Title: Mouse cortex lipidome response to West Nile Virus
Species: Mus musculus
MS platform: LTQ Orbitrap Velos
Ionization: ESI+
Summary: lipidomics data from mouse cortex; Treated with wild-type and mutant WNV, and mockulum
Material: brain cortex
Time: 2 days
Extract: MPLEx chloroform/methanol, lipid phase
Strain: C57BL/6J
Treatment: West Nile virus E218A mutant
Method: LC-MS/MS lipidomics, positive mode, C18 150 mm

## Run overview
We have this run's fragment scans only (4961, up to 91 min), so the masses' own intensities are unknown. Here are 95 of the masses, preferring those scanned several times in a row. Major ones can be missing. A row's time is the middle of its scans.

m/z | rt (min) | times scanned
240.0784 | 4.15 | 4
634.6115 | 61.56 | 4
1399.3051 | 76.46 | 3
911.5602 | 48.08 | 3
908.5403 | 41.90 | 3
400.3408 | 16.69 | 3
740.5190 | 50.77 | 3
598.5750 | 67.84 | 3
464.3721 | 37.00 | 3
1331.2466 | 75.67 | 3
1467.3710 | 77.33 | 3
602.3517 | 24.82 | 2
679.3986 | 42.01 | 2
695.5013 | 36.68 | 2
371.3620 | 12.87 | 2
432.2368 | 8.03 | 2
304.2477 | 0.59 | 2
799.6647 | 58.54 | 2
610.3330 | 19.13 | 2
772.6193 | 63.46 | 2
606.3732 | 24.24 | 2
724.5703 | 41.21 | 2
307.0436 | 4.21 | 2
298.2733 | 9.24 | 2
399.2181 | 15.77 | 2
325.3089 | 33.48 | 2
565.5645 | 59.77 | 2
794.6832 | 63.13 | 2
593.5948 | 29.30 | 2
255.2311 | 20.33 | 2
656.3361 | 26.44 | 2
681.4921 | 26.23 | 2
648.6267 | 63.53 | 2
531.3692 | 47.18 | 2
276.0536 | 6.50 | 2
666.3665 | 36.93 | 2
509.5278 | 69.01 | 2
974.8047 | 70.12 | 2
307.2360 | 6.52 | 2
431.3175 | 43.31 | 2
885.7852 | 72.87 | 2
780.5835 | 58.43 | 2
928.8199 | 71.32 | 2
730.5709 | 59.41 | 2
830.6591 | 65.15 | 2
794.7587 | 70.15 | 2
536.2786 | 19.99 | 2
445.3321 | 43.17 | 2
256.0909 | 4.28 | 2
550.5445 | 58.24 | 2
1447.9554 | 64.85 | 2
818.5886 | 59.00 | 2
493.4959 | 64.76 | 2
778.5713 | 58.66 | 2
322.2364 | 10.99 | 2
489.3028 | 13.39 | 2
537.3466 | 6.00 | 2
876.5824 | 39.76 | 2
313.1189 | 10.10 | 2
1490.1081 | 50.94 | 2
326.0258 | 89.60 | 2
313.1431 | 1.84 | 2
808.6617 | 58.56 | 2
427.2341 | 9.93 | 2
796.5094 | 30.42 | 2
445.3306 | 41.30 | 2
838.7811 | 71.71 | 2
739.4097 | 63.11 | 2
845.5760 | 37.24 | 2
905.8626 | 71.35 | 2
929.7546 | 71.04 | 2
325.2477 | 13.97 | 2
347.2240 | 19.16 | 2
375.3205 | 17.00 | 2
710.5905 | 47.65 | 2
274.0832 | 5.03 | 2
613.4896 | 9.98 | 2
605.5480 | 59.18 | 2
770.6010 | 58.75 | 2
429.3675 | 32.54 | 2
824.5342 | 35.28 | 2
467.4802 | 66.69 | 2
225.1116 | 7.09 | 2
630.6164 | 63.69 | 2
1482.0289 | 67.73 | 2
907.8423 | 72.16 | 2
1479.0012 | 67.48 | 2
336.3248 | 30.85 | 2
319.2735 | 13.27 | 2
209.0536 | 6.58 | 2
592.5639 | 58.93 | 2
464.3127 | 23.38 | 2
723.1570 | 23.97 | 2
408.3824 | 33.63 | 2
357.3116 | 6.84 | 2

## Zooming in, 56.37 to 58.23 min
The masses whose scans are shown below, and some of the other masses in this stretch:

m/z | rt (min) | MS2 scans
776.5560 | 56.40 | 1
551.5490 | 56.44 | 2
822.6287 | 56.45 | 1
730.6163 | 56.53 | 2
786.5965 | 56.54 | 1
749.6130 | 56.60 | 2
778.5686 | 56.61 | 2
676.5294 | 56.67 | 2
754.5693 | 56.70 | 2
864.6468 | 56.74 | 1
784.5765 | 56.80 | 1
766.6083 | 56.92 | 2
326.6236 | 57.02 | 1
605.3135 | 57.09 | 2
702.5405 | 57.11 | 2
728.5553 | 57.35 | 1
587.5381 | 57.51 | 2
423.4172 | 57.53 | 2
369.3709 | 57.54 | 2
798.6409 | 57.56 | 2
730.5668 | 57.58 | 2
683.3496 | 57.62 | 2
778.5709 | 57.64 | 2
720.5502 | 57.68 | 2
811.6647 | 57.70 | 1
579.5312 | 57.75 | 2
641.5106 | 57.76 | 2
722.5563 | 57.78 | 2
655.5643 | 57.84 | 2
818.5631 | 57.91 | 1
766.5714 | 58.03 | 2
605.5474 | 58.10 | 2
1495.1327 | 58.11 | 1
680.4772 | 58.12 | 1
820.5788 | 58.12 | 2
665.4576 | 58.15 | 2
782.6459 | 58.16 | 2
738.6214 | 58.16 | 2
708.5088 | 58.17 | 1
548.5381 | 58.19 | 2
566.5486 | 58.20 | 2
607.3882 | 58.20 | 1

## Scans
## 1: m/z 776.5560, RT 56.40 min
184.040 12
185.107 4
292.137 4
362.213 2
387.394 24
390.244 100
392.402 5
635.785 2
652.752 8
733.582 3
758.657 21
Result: The ion is C45H79NO7P+. A better scan would help confirm this.
Annotated peaks:
390.244 C26H32NO2+

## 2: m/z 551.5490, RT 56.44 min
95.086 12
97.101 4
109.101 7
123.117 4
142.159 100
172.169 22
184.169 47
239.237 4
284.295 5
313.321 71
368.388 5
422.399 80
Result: Ion C35H71N2O2+, likely [M+H]+ of C35H70N2O2; structure open. Likely class: Fatty Acyls.
Annotated peaks:
422.399 C27H52NO2+
368.388 C24H50NO+
313.321 C19H41N2O+
284.295 C18H38NO+
184.169 C11H22NO+
172.169 C10H22NO+
142.159 C9H20N+
123.117 C9H15+
109.101 C8H13+
95.086 C7H11+

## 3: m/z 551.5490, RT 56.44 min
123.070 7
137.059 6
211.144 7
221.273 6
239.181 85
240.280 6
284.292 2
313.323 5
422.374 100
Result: The ion is C35H71N2O2+. A better scan would help confirm this.

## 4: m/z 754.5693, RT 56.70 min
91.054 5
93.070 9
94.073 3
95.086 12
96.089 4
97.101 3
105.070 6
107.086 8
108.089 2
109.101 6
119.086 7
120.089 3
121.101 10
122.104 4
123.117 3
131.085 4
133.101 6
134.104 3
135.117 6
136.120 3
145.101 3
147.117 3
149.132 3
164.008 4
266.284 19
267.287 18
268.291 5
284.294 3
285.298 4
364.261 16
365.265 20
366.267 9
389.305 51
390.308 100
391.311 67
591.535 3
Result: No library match. No confident formula. Small ions: 135.117 C10H15+, 133.101 C10H13+, 121.101 C9H13+, 119.086 C9H11+, 109.101 C8H13+, 107.086 C8H11+, 105.070 C8H9+, 95.086 C7H11+, 93.070 C7H9+, 91.054 C7H7+.

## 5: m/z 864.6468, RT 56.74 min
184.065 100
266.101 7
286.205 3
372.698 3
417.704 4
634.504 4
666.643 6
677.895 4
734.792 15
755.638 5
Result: Best ion formula, uncertain: C50H91NO8P+. A better scan would help confirm this.
Annotated peaks:
266.101 C13H16NO5+

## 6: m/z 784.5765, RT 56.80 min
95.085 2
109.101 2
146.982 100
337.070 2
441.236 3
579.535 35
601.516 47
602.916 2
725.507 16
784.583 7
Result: Best ion formula, uncertain: C42H84NNaO8P+.
Annotated peaks:
784.583 C42H84NNaO8P+ (precursor)
725.507 C39H75NaO8P+
601.516 C37H70NaO4+
146.982 C2H5NaO4P+

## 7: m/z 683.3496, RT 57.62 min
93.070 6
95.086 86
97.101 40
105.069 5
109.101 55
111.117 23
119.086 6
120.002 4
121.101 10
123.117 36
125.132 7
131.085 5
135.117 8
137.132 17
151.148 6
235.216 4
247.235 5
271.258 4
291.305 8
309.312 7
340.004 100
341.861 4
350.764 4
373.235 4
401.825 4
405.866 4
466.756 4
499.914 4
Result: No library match. No confident formula. Small ions: 151.148 C11H19+, 137.132 C10H17+, 135.117 C10H15+, 125.132 C9H17+, 123.117 C9H15+, 121.101 C9H13+, 119.086 C9H11+, 111.117 C8H15+, 109.101 C8H13+, 105.069 C8H9+, 97.101 C7H13+, 95.086 C7H11+, 93.070 C7H9+.

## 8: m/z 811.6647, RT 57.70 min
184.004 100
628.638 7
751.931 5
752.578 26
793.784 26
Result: The ion is C47H92N2O6P+. A better scan would help confirm this.

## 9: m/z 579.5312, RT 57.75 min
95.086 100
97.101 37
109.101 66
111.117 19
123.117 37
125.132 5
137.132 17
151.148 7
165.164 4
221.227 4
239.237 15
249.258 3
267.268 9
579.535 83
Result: Best ion formula, uncertain: C37H71O4+.
Annotated peaks:
579.535 C37H71O4+ (precursor)
267.268 C18H35O+
239.237 C16H31O+
221.227 C16H29+
151.148 C11H19+
137.132 C10H17+
125.132 C9H17+
123.117 C9H15+
111.117 C8H15+
109.101 C8H13+
97.101 C7H13+
95.086 C7H11+

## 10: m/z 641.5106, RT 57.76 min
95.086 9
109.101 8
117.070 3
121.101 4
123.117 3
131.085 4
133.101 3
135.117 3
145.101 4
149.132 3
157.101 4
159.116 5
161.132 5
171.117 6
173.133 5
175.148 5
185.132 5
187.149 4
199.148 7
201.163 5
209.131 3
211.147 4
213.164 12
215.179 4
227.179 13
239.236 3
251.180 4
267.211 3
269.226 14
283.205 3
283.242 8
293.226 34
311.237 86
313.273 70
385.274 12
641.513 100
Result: Best ion formula, uncertain: C41H69O5+.
Annotated peaks:
641.513 C41H69O5+ (precursor)
385.274 C25H37O3+
313.273 C19H37O3+
311.237 C22H31O+
293.226 C22H29+
283.242 C21H31+
269.226 C20H29+
251.180 C19H23+
227.179 C17H23+
215.179 C16H23+
213.164 C16H21+
199.148 C15H19+
185.132 C14H17+
175.148 C13H19+
173.133 C13H17+
171.117 C13H15+
161.132 C12H17+
159.116 C12H15+
157.101 C12H13+
149.132 C11H17+
145.101 C11H13+
131.085 C10H11+
123.117 C9H15+
121.101 C9H13+
109.101 C8H13+
95.086 C7H11+

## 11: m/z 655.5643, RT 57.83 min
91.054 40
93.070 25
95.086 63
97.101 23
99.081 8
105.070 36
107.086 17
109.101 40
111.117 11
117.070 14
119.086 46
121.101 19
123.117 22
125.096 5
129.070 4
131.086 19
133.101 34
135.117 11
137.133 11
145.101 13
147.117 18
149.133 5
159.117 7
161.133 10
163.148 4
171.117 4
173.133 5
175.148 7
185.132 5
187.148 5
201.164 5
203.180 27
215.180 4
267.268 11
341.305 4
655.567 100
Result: Ion C43H75O4+, likely [M+H-H2O]+ of C43H76O5; structure open.
Annotated peaks:
655.567 C43H75O4+ (precursor)
341.305 C21H41O3+
267.268 C18H35O+
215.180 C16H23+
203.180 C15H23+
201.164 C15H21+
187.148 C14H19+
185.132 C14H17+
175.148 C13H19+
173.133 C13H17+
171.117 C13H15+
163.148 C12H19+
161.133 C12H17+
159.117 C12H15+
149.133 C11H17+
147.117 C11H15+
145.101 C11H13+
137.133 C10H17+
135.117 C10H15+
133.101 C10H13+
131.086 C10H11+
129.070 C10H9+
125.096 C8H13O+
123.117 C9H15+
121.101 C9H13+
119.086 C9H11+
117.070 C9H9+
111.117 C8H15+
109.101 C8H13+
107.086 C8H11+
105.070 C8H9+
99.081 C6H11O+
97.101 C7H13+
95.086 C7H11+
93.070 C7H9+
91.054 C7H7+

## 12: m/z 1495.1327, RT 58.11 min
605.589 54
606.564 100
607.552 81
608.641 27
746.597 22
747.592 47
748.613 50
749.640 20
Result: Best ion formula, uncertain: C86H162NO14P2+. This ion alone may not settle the call. Much of the strong signal is not assigned to this ion.

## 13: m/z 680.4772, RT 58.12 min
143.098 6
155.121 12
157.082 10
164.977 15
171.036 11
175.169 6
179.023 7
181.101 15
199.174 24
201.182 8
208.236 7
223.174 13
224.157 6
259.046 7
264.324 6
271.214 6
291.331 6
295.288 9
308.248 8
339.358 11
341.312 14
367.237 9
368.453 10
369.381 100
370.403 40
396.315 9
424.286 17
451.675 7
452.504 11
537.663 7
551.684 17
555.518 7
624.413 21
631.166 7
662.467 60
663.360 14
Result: Best ion formula, uncertain: C42H67NO4P+. This ion alone may not settle the call.

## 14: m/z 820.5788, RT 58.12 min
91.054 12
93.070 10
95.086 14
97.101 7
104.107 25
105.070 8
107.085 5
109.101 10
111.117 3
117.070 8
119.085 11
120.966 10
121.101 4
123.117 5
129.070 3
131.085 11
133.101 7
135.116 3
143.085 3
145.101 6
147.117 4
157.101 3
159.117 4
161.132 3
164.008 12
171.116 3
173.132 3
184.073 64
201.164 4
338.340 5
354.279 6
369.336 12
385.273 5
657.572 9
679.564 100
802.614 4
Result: The ion is C47H83NO8P+.
Annotated peaks:
369.336 C23H45O3+
354.279 C24H36NO+
338.340 C22H44NO+
184.073 C5H15NO4P+
159.117 C12H15+
145.101 C11H13+
133.101 C10H13+
131.085 C10H11+
123.117 C9H15+
119.085 C9H11+
117.070 C9H9+
109.101 C8H13+
107.085 C8H11+
105.070 C8H9+
104.107 C5H14NO+
97.101 C7H13+
95.086 C7H11+
93.070 C7H9+
91.054 C7H7+

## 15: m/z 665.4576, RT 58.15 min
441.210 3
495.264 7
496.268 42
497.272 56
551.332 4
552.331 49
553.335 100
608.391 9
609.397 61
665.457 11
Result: Best ion formula, uncertain: C42H64O4P+. The selected precursor is its M+2 isotope peak.

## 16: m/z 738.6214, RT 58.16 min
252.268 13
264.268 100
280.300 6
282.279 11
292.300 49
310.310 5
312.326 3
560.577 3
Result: Ion C44H84NO7+, likely [M+H-H2O]+ of C44H85NO8; structure open. Likely class: Sphingolipids.
Annotated peaks:
310.310 C20H40NO+
292.300 C20H38N+
282.279 C18H36NO+
280.300 C19H38N+
264.268 C18H34N+
252.268 C17H34N+

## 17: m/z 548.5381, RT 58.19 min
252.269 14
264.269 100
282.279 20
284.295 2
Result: [M+H-H2O]+ of Cer 18:1;O2/18:0, C36H71NO3 (rule-based lipid annotation). Double-bond positions are not determined.
Annotated peaks:
282.279 C18H36NO+
264.269 C18H34N+
252.269 C17H34N+

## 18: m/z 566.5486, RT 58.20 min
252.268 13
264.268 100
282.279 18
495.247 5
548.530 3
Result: Appears at about the same time as scan 17, and together they fit one molecule, C36H71NO3, as [M+H-H2O]+ there and [M+H]+ here. ceramide; Cer 18:1;O2/18:0; C36H71NO3; [M+H]+. Double-bond positions are not determined.
Annotated peaks:
282.279 C18H36NO+
264.268 C18H34N+
252.268 C17H34N+

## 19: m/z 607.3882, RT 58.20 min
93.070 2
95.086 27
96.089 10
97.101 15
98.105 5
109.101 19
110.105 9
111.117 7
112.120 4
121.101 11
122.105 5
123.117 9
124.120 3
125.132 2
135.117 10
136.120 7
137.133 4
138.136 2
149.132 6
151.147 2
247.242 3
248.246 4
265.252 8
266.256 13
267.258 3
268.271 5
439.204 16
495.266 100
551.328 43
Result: Ion C38H56O4P+, likely [M+H]+ of C38H55O4P; structure open.
Candidates for C38H55O4P [M+H]+, with the chance of each:
0.15 CC(C)(C)c1ccc(OP(=O)(Oc2ccc(C(C)(C)C)cc2C(C)(C)C)Oc2ccc(C(C)(C)C)cc2C(C)(C)C)cc1 (in silico)
0.06 (2-tert-butylphenyl) bis(2,4-ditert-butylphenyl) phosphate, CC(C)(C)c1ccc(OP(=O)(Oc2ccccc2C(C)(C)C)Oc2ccc(C(C)(C)C)cc2C(C)(C)C)c(C(C)(C)C)c1
0.79 not listed
Annotated peaks:
551.328 C34H48O4P+
495.266 C30H40O4P+
439.204 C26H32O4P+
265.252 C18H33O+
149.132 C11H17+
135.117 C10H15+
123.117 C9H15+
121.101 C9H13+
111.117 C8H15+
109.101 C8H13+
97.101 C7H13+
95.086 C7H11+

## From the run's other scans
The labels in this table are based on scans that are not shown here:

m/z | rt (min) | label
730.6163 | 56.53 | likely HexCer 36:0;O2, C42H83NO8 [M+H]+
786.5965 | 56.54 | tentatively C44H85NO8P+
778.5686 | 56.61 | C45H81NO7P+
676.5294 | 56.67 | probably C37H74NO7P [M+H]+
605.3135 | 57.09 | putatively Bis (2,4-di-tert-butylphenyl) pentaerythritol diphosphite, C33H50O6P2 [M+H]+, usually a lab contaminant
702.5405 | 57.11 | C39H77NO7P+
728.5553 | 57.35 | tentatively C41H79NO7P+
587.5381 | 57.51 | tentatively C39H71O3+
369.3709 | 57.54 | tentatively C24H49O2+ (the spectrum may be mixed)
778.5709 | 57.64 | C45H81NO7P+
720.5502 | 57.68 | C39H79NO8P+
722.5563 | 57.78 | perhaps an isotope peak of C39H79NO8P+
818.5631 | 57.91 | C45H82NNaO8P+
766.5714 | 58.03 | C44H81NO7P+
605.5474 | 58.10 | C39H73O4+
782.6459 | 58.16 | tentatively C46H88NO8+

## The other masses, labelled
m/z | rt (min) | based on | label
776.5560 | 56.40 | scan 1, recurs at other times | probably C45H79NO7P+ (perhaps background, or a peak's tail)
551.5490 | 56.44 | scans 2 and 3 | probably C35H70N2O2 [M+H]+
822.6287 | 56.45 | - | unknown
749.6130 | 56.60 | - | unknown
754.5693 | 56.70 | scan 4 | unknown
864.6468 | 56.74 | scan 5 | tentatively C50H91NO8P+
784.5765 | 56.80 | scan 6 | tentatively C42H84NNaO8P+
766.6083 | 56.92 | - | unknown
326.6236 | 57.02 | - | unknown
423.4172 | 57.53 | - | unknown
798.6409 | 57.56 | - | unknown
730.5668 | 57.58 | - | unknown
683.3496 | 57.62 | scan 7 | unknown
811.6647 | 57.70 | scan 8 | probably C47H92N2O6P+
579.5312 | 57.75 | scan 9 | tentatively C37H71O4+
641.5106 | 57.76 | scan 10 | tentatively C41H69O5+
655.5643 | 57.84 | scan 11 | probably C43H76O5 [M+H-H2O]+
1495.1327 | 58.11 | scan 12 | tentatively C86H162NO14P2+ (the spectrum may be mixed)
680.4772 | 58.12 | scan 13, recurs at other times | tentatively C42H67NO4P+ (perhaps background, or a peak's tail)
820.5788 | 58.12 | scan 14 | C47H83NO8P+
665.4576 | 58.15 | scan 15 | perhaps an isotope peak of C42H64O4P+
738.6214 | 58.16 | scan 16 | probably C44H85NO8 [M+H-H2O]+
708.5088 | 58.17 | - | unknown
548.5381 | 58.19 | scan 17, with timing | probably [M+H-H2O]+ of the molecule that gives 566.5486 (Cer 18:1;O2/18:0)
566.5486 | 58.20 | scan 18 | Cer 18:1;O2/18:0, C36H71NO3 [M+H]+
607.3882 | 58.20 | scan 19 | probably C38H55O4P [M+H]+

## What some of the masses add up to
- At 58.20 min, 2 masses probably come from one molecule, Cer 18:1;O2/18:0 (C36H71NO3): 566.5486 [M+H]+ and 548.5381 [M+H-H2O]+.